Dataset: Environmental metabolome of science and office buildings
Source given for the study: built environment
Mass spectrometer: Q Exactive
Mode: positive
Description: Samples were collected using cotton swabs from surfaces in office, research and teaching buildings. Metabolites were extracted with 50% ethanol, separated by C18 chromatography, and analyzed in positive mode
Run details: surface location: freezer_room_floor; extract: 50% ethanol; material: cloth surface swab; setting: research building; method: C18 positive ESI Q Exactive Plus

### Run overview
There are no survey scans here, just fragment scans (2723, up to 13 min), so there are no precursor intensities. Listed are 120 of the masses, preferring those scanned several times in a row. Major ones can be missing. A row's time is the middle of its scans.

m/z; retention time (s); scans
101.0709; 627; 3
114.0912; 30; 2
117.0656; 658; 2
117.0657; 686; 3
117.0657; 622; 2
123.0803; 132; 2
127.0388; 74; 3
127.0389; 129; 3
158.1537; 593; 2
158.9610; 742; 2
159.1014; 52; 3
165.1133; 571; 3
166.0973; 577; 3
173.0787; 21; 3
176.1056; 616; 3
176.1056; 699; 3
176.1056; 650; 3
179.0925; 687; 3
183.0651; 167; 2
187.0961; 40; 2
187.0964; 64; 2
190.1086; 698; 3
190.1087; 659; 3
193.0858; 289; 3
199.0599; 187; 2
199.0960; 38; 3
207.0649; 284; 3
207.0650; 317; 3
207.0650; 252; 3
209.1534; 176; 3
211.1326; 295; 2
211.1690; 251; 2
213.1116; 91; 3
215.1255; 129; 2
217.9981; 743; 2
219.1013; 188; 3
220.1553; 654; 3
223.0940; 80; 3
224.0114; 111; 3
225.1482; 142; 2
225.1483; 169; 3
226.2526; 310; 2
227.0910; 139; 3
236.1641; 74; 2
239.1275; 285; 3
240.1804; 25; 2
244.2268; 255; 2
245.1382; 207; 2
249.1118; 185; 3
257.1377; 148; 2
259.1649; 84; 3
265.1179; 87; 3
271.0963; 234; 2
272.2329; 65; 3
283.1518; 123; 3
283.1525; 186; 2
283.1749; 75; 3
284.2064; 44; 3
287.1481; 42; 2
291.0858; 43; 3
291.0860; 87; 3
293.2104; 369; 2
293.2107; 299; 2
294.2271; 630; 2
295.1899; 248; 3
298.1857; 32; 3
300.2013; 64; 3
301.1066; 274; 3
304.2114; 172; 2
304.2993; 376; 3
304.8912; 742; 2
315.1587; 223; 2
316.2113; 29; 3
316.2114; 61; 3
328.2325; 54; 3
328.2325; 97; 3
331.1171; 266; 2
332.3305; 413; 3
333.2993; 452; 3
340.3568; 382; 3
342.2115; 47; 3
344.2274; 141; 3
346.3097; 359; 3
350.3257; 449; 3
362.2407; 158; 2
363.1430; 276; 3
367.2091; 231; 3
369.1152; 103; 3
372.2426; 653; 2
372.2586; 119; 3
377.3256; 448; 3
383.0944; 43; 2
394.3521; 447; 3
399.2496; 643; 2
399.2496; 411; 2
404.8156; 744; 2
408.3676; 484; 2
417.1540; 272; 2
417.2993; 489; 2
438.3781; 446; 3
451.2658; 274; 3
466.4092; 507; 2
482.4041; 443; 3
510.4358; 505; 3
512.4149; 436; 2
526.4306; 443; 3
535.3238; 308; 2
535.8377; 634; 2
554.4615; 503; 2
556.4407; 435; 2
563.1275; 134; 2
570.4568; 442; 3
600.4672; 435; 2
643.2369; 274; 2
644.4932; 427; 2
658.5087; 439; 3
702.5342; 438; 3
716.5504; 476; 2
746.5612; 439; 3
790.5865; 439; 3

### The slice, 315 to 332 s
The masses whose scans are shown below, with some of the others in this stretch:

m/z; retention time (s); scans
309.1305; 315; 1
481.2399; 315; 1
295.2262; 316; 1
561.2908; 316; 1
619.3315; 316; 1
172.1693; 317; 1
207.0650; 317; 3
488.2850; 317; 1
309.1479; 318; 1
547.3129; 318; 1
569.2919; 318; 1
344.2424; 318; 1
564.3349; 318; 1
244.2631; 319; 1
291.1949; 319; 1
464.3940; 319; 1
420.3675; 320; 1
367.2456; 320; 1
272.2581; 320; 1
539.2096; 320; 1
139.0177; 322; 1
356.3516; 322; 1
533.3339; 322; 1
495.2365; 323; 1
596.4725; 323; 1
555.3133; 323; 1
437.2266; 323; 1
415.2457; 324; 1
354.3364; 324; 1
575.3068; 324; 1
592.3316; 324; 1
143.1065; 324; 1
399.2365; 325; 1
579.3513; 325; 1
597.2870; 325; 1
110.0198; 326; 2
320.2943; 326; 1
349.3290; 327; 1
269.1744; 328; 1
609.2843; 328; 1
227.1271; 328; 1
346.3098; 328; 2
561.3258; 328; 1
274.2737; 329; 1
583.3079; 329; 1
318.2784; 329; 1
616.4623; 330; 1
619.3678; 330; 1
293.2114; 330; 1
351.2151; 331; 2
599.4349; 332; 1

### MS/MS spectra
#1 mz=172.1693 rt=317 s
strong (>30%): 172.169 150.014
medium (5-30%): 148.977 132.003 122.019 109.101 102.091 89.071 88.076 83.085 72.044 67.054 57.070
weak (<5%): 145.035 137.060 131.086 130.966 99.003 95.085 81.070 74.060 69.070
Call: Composition C10H22NO+; not identified further.

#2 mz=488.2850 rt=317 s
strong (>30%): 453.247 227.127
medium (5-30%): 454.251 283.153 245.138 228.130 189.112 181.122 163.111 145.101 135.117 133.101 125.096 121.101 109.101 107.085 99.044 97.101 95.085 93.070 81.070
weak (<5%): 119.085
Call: Ion formula probably C24H42NO9+. This ion alone may not settle the call.
Annotated peaks:
  81.070 C6H9+
  93.070 C7H9+
  95.085 C7H11+
  97.101 C7H13+
  99.044 C5H7O2+
  107.085 C8H11+
  109.101 C8H13+
  119.085 C9H11+
  121.101 C9H13+
  125.096 C8H13O+
  133.101 C10H13+
  135.117 C10H15+
  145.101 C11H13+
  163.111 C11H15O+
  181.122 C11H17O2+
  189.112 C9H17O4+
  227.127 C12H19O4+
  245.138 C12H21O5+
  283.153 C15H23O5+
  453.247 C24H37O8+ loss of H2O + NH3

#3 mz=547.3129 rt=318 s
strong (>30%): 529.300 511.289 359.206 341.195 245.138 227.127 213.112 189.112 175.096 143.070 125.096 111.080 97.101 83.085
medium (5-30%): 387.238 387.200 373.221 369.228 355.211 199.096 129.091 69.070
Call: Ion formula probably C27H47O11+.
Annotated peaks:
  69.070 C5H9+
  83.085 C6H11+
  97.101 C7H13+
  111.080 C7H11O+
  125.096 C8H13O+
  129.091 C7H13O2+
  143.070 C7H11O3+
  175.096 C8H15O4+
  189.112 C9H17O4+
  199.096 C10H15O4+
  213.112 C11H17O4+
  227.127 C12H19O4+
  245.138 C12H21O5+
  341.195 C18H29O6+
  355.211 C19H31O6+
  359.206 C18H31O7+
  369.228 C20H33O6+
  373.221 C19H33O7+
  387.238 C20H35O7+
  511.289 C27H43O9+ loss of 2 H2O
  529.300 C27H45O10+ loss of H2O

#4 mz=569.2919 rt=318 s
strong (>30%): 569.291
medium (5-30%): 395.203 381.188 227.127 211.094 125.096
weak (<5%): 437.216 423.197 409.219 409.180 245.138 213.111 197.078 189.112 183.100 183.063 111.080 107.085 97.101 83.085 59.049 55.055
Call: Ion formula probably C27H46NaO11+.
Annotated peaks:
  55.055 C4H7+
  59.049 C3H7O+
  83.085 C6H11+
  97.101 C7H13+
  107.085 C8H11+
  111.080 C7H11O+
  125.096 C8H13O+
  183.063 C7H12NaO4+
  183.100 C8H16NaO3+
  189.112 C9H17O4+
  197.078 C8H14NaO4+
  211.094 C9H16NaO4+
  213.111 C11H17O4+
  227.127 C12H19O4+
  245.138 C12H21O5+
  381.188 C18H30NaO7+
  395.203 C19H32NaO7+
  409.219 C20H34NaO7+
  423.197 C20H32NaO8+
  569.291 C27H46NaO11+ (precursor)

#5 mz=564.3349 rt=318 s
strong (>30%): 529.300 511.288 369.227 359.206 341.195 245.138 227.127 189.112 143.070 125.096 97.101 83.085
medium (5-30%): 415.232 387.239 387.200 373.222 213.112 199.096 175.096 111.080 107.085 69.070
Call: Ion formula probably C27H50NO11+.
Annotated peaks:
  69.070 C5H9+
  83.085 C6H11+
  97.101 C7H13+
  107.085 C8H11+
  111.080 C7H11O+
  125.096 C8H13O+
  143.070 C7H11O3+
  175.096 C8H15O4+
  189.112 C9H17O4+
  199.096 C10H15O4+
  213.112 C11H17O4+
  227.127 C12H19O4+
  245.138 C12H21O5+
  341.195 C18H29O6+
  359.206 C18H31O7+
  369.227 C20H33O6+
  373.222 C19H33O7+
  387.200 C19H31O8+
  415.232 C21H35O8+
  529.300 C27H45O10+ loss of H2O + NH3

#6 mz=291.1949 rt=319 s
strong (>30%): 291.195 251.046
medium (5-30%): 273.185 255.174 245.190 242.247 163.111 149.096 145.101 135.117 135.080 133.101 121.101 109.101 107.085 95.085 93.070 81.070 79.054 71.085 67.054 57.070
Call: Composition C18H27O3+; not identified further.
Annotated peaks:
  57.070 C4H9+
  67.054 C5H7+
  71.085 C5H11+
  79.054 C6H7+
  81.070 C6H9+
  93.070 C7H9+
  95.085 C7H11+
  107.085 C8H11+
  109.101 C8H13+
  121.101 C9H13+
  133.101 C10H13+
  135.080 C9H11O+
  135.117 C10H15+
  145.101 C11H13+
  149.096 C10H13O+
  163.111 C11H15O+
  245.190 C17H25O+ loss of CH2O2
  255.174 C18H23O+ loss of 2 H2O
  273.185 C18H25O2+ loss of H2O
  291.195 C18H27O3+ (precursor)

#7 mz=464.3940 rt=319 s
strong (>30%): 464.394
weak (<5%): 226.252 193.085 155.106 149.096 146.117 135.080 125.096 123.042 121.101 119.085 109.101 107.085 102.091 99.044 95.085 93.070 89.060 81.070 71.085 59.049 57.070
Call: Ranked ion formulas (unconfirmed): C25H54NO6+, score 0.83. Assuming C25H54NO6+: assigned product ions: 226.252 C15H32N+, 155.106 C9H15O2+, 149.096 C10H13O+, 135.080 C9H11O+, 125.096 C8H13O+, 121.101 C9H13+, 119.085 C9H11+, 109.101 C8H13+, 107.085 C8H11+, 99.044 C5H7O2+, 95.085 C7H11+, 93.070 C7H9+, 81.070 C6H9+, 71.085 C5H11+, 59.049 C3H7O+, 57.070 C4H9+.

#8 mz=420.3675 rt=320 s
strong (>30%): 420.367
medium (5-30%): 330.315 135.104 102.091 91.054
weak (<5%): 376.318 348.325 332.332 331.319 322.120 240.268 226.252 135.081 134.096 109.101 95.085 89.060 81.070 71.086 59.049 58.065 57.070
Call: Ranked ion formulas (unconfirmed): C23H50NO5+, score 0.75. Assuming C23H50NO5+: assigned product ions: 348.325 C23H42NO+, 330.315 C23H40N+, 240.268 C16H34N+, 226.252 C15H32N+, 109.101 C8H13+, 95.085 C7H11+, 91.054 C7H7+, 81.070 C6H9+, 71.086 C5H11+, 59.049 C3H7O+, 57.070 C4H9+.

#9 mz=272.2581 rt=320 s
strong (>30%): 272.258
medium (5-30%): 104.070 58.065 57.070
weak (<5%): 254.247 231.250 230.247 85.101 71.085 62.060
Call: Likely 2-(Dodecyldimethylammonio)acetate, CCCCCCCCCCCC[N+](C)(C)CC(=O)[O-] or a close isomer (C16H33NO2, [M+H]+).
Annotated peaks:
  57.070 C4H9+
  58.065 C3H8N+
  62.060 C2H8NO+
  71.085 C5H11+
  85.101 C6H13+
  104.070 C4H10NO2+
  230.247 C14H32NO+ loss of C2H2O
  254.247 C16H32NO+ loss of H2O
  272.258 C16H34NO2+ (precursor)

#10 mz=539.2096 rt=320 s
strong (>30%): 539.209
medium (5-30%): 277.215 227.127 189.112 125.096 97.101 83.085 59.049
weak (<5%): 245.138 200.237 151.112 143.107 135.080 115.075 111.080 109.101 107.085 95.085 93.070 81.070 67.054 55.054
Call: Likely formula C24H36O12 ([M+Na]+, ion C24H36NaO12+). This ion alone may not settle the call.
Annotated peaks:
  55.054 C4H7+
  59.049 C3H7O+
  67.054 C5H7+
  81.070 C6H9+
  83.085 C6H11+
  93.070 C7H9+
  95.085 C7H11+
  97.101 C7H13+
  107.085 C8H11+
  109.101 C8H13+
  111.080 C7H11O+
  115.075 C6H11O2+
  125.096 C8H13O+
  135.080 C9H11O+
  143.107 C8H15O2+
  151.112 C10H15O+
  189.112 C9H17O4+
  227.127 C12H19O4+
  245.138 C12H21O5+
  277.215 C18H29O2+
  539.209 C24H36NaO12+ (precursor)

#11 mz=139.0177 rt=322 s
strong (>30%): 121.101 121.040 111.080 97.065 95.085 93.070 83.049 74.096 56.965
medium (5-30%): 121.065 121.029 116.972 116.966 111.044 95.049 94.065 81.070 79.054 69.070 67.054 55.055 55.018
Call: Low-mass fragments fit 55.055 C4H7+.

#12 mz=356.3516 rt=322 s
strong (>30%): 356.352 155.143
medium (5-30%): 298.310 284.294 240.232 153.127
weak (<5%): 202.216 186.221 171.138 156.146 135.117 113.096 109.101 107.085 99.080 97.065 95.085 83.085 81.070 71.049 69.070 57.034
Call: Ion formula probably C22H46NO2+.
Annotated peaks:
  57.034 C3H5O+
  69.070 C5H9+
  71.049 C4H7O+
  81.070 C6H9+
  83.085 C6H11+
  95.085 C7H11+
  97.065 C6H9O+
  99.080 C6H11O+
  107.085 C8H11+
  109.101 C8H13+
  113.096 C7H13O+
  135.117 C10H15+
  153.127 C10H17O+
  155.143 C10H19O+
  171.138 C10H19O2+
  186.221 C12H28N+
  202.216 C12H28NO+
  240.232 C15H30NO+
  284.294 C18H38NO+ loss of C4H8O
  298.310 C19H40NO+ loss of C3H6O
  356.352 C22H46NO2+ (precursor)

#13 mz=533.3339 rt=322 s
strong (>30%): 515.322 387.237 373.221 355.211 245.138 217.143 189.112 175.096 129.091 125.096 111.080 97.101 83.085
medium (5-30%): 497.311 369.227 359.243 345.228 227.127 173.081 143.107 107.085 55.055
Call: Low-mass fragments fit 173.081 C8H13O4+, 143.107 C8H15O2+, 129.091 C7H13O2+, 125.096 C8H13O+, 111.080 C7H11O+, 107.085 C8H11+, 97.101 C7H13+, 83.085 C6H11+, 55.055 C4H7+. Ranked ion formulas (unconfirmed): C31H46N2NaO4+, score 0.15.

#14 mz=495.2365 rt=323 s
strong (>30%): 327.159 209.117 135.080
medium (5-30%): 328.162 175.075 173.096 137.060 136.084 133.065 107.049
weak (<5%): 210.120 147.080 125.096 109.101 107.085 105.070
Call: Likely formula C29H34O7 ([M+H]+, ion C29H35O7+).
Chance of each structure for C29H34O7 [M+H]+:
  CC(=O)c1ccc(OCC(O)COc2ccc(C(C)(C)c3ccc(OCC(O)CO)cc3)cc2)cc1 (in silico): 21%
  other: 79%
Annotated peaks:
  107.049 C7H7O+
  133.065 C9H9O+
  135.080 C9H11O+
  137.060 C8H9O2+
  173.096 C12H13O+
  175.075 C11H11O2+
  209.117 C12H17O3+
  327.159 C20H23O4+

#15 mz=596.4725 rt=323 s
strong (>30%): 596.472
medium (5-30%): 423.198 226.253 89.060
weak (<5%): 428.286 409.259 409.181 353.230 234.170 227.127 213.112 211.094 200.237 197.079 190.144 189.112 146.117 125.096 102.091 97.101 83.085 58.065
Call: Ion formula probably C31H66NO9+. The call may need more than this one scan.
Annotated peaks:
  83.085 C6H11+
  97.101 C7H13+
  125.096 C8H13O+
  189.112 C9H17O4+
  190.144 C9H20NO3+
  200.237 C13H30N+
  213.112 C11H17O4+
  226.253 C15H32N+
  227.127 C12H19O4+
  234.170 C11H24NO4+
  428.286 C19H42NO9+
  596.472 C31H66NO9+ (precursor)

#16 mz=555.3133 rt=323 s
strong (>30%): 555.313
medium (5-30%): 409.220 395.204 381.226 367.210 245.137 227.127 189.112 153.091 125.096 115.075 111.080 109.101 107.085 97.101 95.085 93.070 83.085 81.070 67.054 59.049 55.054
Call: Ion formula probably C27H48NaO10+.
Annotated peaks:
  55.054 C4H7+
  59.049 C3H7O+
  67.054 C5H7+
  81.070 C6H9+
  83.085 C6H11+
  93.070 C7H9+
  95.085 C7H11+
  97.101 C7H13+
  107.085 C8H11+
  109.101 C8H13+
  111.080 C7H11O+
  115.075 C6H11O2+
  125.096 C8H13O+
  153.091 C9H13O2+
  189.112 C9H17O4+
  227.127 C12H19O4+
  245.137 C12H21O5+
  367.210 C18H32NaO6+
  381.226 C21H33O6+
  395.204 C19H32NaO7+
  409.220 C20H34NaO7+
  555.313 C27H48NaO10+ (precursor)

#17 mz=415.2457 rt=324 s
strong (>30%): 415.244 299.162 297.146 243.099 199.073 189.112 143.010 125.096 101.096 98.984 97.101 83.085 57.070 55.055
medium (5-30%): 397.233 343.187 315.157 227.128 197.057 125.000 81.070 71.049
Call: Likely formula C18H39O8P ([M+H]+, ion C18H40O8P+).
Chance of each structure for C18H39O8P [M+H]+:
  bis(2-butoxyethyl) 2-(3-hydroxybutoxy)ethyl phosphate, CCCCOCCOP(=O)(OCCOCCCC)OCCOCCC(C)O: 24%
  bis(2-butoxyethyl) 2-(4-hydroxybutoxy)ethyl phosphate, CCCCOCCOP(=O)(OCCOCCCC)OCCOCCCCO: 3%
  bis(2-butoxyethyl) 2-(2-hydroxybutoxy)ethyl phosphate, CCCCOCCOP(=O)(OCCOCCCC)OCCOCC(O)CC (in silico): 3%
  other: 70%
Annotated peaks:
  55.055 C4H7+
  57.070 C4H9+
  71.049 C4H7O+
  81.070 C6H9+
  83.085 C6H11+
  97.101 C7H13+
  98.984 H4O4P+
  101.096 C6H13O+
  125.000 C2H6O4P+
  125.096 C8H13O+
  143.010 C2H8O5P+
  189.112 C9H17O4+
  197.057 C6H14O5P+
  199.073 C6H16O5P+
  227.128 C12H19O4+
  243.099 C8H20O6P+
  297.146 C12H26O6P+
  299.162 C12H28O6P+
  315.157 C12H28O7P+
  343.187 C14H32O7P+ loss of C4H8O
  415.244 C18H40O8P+ (precursor)

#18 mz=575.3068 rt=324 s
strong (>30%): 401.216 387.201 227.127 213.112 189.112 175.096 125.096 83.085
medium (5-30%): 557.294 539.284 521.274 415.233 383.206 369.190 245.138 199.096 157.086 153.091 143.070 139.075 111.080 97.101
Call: Ion formula probably C28H47O12+.
Annotated peaks:
  83.085 C6H11+
  97.101 C7H13+
  111.080 C7H11O+
  125.096 C8H13O+
  139.075 C8H11O2+
  143.070 C7H11O3+
  153.091 C9H13O2+
  157.086 C8H13O3+
  175.096 C8H15O4+
  189.112 C9H17O4+
  199.096 C10H15O4+
  213.112 C11H17O4+
  227.127 C12H19O4+
  245.138 C12H21O5+
  369.190 C19H29O7+
  383.206 C20H31O7+
  387.201 C19H31O8+
  401.216 C20H33O8+
  415.233 C21H35O8+
  521.274 C28H41O9+ loss of 3 H2O
  539.284 C28H43O10+ loss of 2 H2O
  557.294 C28H45O11+ loss of H2O

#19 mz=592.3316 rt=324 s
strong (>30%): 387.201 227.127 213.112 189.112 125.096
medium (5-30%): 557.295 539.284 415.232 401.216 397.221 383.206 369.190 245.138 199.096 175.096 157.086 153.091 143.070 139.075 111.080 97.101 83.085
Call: Ion formula probably C28H50NO12+.
Annotated peaks:
  83.085 C6H11+
  97.101 C7H13+
  111.080 C7H11O+
  125.096 C8H13O+
  139.075 C8H11O2+
  143.070 C7H11O3+
  153.091 C9H13O2+
  157.086 C8H13O3+
  175.096 C8H15O4+
  189.112 C9H17O4+
  199.096 C10H15O4+
  213.112 C11H17O4+
  227.127 C12H19O4+
  245.138 C12H21O5+
  369.190 C19H29O7+
  383.206 C20H31O7+
  387.201 C19H31O8+
  397.221 C21H33O7+
  401.216 C20H33O8+
  415.232 C21H35O8+
  539.284 C28H43O10+ loss of 2 H2O + NH3
  557.295 C28H45O11+ loss of H2O + NH3

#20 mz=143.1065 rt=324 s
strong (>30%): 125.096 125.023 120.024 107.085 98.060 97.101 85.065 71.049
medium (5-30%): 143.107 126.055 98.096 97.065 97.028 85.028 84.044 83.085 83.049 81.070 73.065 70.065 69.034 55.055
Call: Mass differences fit H2O to 125.096, 2 H2O to 107.085, CH2O2 to 97.101, C2H4O2 to 83.085. Low-mass fragments fit 125.096 C8H13O+, 98.096 C6H12N+, 98.060 C5H8NO+, 97.101 C7H13+, 97.065 C6H9O+, 85.065 C5H9O+, 85.028 C4H5O2+, 84.044 C4H6NO+, 83.085 C6H11+, 83.049 C5H7O+, 81.070 C6H9+, 73.065 C4H9O+, 71.049 C4H7O+, 70.065 C4H8N+, 69.034 C4H5O+, 55.055 C4H7+.

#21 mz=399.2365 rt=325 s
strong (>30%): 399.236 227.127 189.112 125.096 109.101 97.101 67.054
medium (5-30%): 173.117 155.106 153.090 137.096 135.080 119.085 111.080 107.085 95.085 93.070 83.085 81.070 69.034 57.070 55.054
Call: Likely formula C21H34O7 ([M+H]+, ion C21H35O7+). This scan alone may not settle the call.
Annotated peaks:
  55.054 C4H7+
  57.070 C4H9+
  67.054 C5H7+
  69.034 C4H5O+
  81.070 C6H9+
  83.085 C6H11+
  93.070 C7H9+
  95.085 C7H11+
  97.101 C7H13+
  107.085 C8H11+
  109.101 C8H13+
  111.080 C7H11O+
  119.085 C9H11+
  125.096 C8H13O+
  135.080 C9H11O+
  137.096 C9H13O+
  153.090 C9H13O2+
  155.106 C9H15O2+
  173.117 C9H17O3+
  189.112 C9H17O4+
  227.127 C12H19O4+
  399.236 C21H35O7+ (precursor)

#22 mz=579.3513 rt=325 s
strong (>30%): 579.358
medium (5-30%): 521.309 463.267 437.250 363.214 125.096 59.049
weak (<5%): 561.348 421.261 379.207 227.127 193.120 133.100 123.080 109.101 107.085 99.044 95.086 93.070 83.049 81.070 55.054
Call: Low-mass fragments fit 125.096 C8H13O+, 123.080 C8H11O+, 109.101 C8H13+, 107.085 C8H11+, 99.044 C5H7O2+, 95.086 C7H11+, 93.070 C7H9+, 83.049 C5H7O+, 81.070 C6H9+, 59.049 C3H7O+, 55.054 C4H7+.

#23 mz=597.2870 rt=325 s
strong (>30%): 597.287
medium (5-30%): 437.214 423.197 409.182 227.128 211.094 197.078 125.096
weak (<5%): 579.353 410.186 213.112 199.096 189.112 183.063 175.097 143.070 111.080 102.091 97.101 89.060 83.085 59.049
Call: Ion formula probably C28H46NaO12+.
Annotated peaks:
  59.049 C3H7O+
  83.085 C6H11+
  89.060 C4H9O2+
  97.101 C7H13+
  111.080 C7H11O+
  125.096 C8H13O+
  143.070 C7H11O3+
  175.097 C8H15O4+
  183.063 C7H12NaO4+
  189.112 C9H17O4+
  197.078 C8H14NaO4+
  199.096 C10H15O4+
  211.094 C9H16NaO4+
  213.112 C11H17O4+
  227.128 C12H19O4+
  409.182 C19H30NaO8+
  423.197 C20H32NaO8+
  437.214 C21H34NaO8+
  597.287 C28H46NaO12+ (precursor)

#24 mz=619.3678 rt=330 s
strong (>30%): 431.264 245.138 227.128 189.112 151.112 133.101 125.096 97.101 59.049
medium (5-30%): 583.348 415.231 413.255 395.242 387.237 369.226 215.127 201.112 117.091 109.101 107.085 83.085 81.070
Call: Ion formula probably C31H55O12+. This ion alone may not settle the call.
Annotated peaks:
  59.049 C3H7O+
  81.070 C6H9+
  83.085 C6H11+
  97.101 C7H13+
  107.085 C8H11+
  109.101 C8H13+
  117.091 C6H13O2+
  125.096 C8H13O+
  133.101 C10H13+
  151.112 C10H15O+
  189.112 C9H17O4+
  201.112 C10H17O4+
  215.127 C11H19O4+
  227.128 C12H19O4+
  245.138 C12H21O5+
  369.226 C20H33O6+
  387.237 C20H35O7+
  395.242 C22H35O6+
  415.231 C21H35O8+
  431.264 C22H39O8+
  583.348 C31H51O10+ loss of 2 H2O

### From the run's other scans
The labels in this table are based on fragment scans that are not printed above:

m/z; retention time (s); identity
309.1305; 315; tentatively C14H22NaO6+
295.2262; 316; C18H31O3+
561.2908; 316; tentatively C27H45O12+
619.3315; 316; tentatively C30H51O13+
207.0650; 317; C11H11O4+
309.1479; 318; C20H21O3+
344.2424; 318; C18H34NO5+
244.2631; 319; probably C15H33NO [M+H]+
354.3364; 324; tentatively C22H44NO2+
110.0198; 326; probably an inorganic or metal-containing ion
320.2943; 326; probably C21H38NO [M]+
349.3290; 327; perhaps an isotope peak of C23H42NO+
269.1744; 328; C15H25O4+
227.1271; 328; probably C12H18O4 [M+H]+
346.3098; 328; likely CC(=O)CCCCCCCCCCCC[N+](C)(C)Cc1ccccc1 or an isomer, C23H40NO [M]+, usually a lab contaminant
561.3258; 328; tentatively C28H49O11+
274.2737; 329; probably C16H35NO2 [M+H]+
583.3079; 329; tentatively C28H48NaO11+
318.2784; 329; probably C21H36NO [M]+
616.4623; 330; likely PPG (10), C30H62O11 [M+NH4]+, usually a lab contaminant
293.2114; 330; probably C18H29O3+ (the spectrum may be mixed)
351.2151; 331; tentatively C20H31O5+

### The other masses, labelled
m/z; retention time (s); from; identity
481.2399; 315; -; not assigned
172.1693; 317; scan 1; probably C10H22NO+
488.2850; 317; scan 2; tentatively C24H42NO9+
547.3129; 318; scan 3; tentatively C27H47O11+
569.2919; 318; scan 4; tentatively C27H46NaO11+
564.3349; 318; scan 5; tentatively C27H50NO11+
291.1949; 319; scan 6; C18H27O3+
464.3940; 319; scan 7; not assigned
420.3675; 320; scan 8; not assigned
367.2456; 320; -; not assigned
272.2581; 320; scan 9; likely 2-(Dodecyldimethylammonio)acetate or an isomer, C16H33NO2 [M+H]+, usually a lab contaminant
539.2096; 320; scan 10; probably C24H36O12 [M+Na]+
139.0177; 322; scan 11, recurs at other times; not assigned (perhaps background, or a peak's tail)
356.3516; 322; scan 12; tentatively C22H46NO2+
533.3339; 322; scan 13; not assigned
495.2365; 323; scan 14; probably C29H34O7 [M+H]+
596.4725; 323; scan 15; tentatively C31H66NO9+
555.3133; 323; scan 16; tentatively C27H48NaO10+
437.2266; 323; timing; probably [M+Na]+ of the molecule that gives 415.2457 (C18H39O8P)
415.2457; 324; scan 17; probably C18H39O8P [M+H]+
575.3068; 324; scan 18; tentatively C28H47O12+
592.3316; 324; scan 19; tentatively C28H50NO12+
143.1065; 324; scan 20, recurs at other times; not assigned (perhaps background, or a peak's tail)
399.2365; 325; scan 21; probably C21H34O7 [M+H]+
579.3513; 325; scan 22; not assigned
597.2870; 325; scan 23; tentatively C28H46NaO12+
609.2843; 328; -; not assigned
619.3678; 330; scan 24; tentatively C31H55O12+
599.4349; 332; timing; probably [M+H]+ of the molecule that gives 616.4623 (likely PPG (10)), usually a lab contaminant

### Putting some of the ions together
- At 324 s, 2 masses probably come from one molecule, C18H39O8P: 415.2457 [M+H]+ and 437.2266 [M+Na]+.
- At 330 s, 2 masses probably come from one molecule, likely PPG (10) (C30H62O11), usually a lab contaminant: 616.4623 [M+NH4]+ and 599.4349 [M+H]+.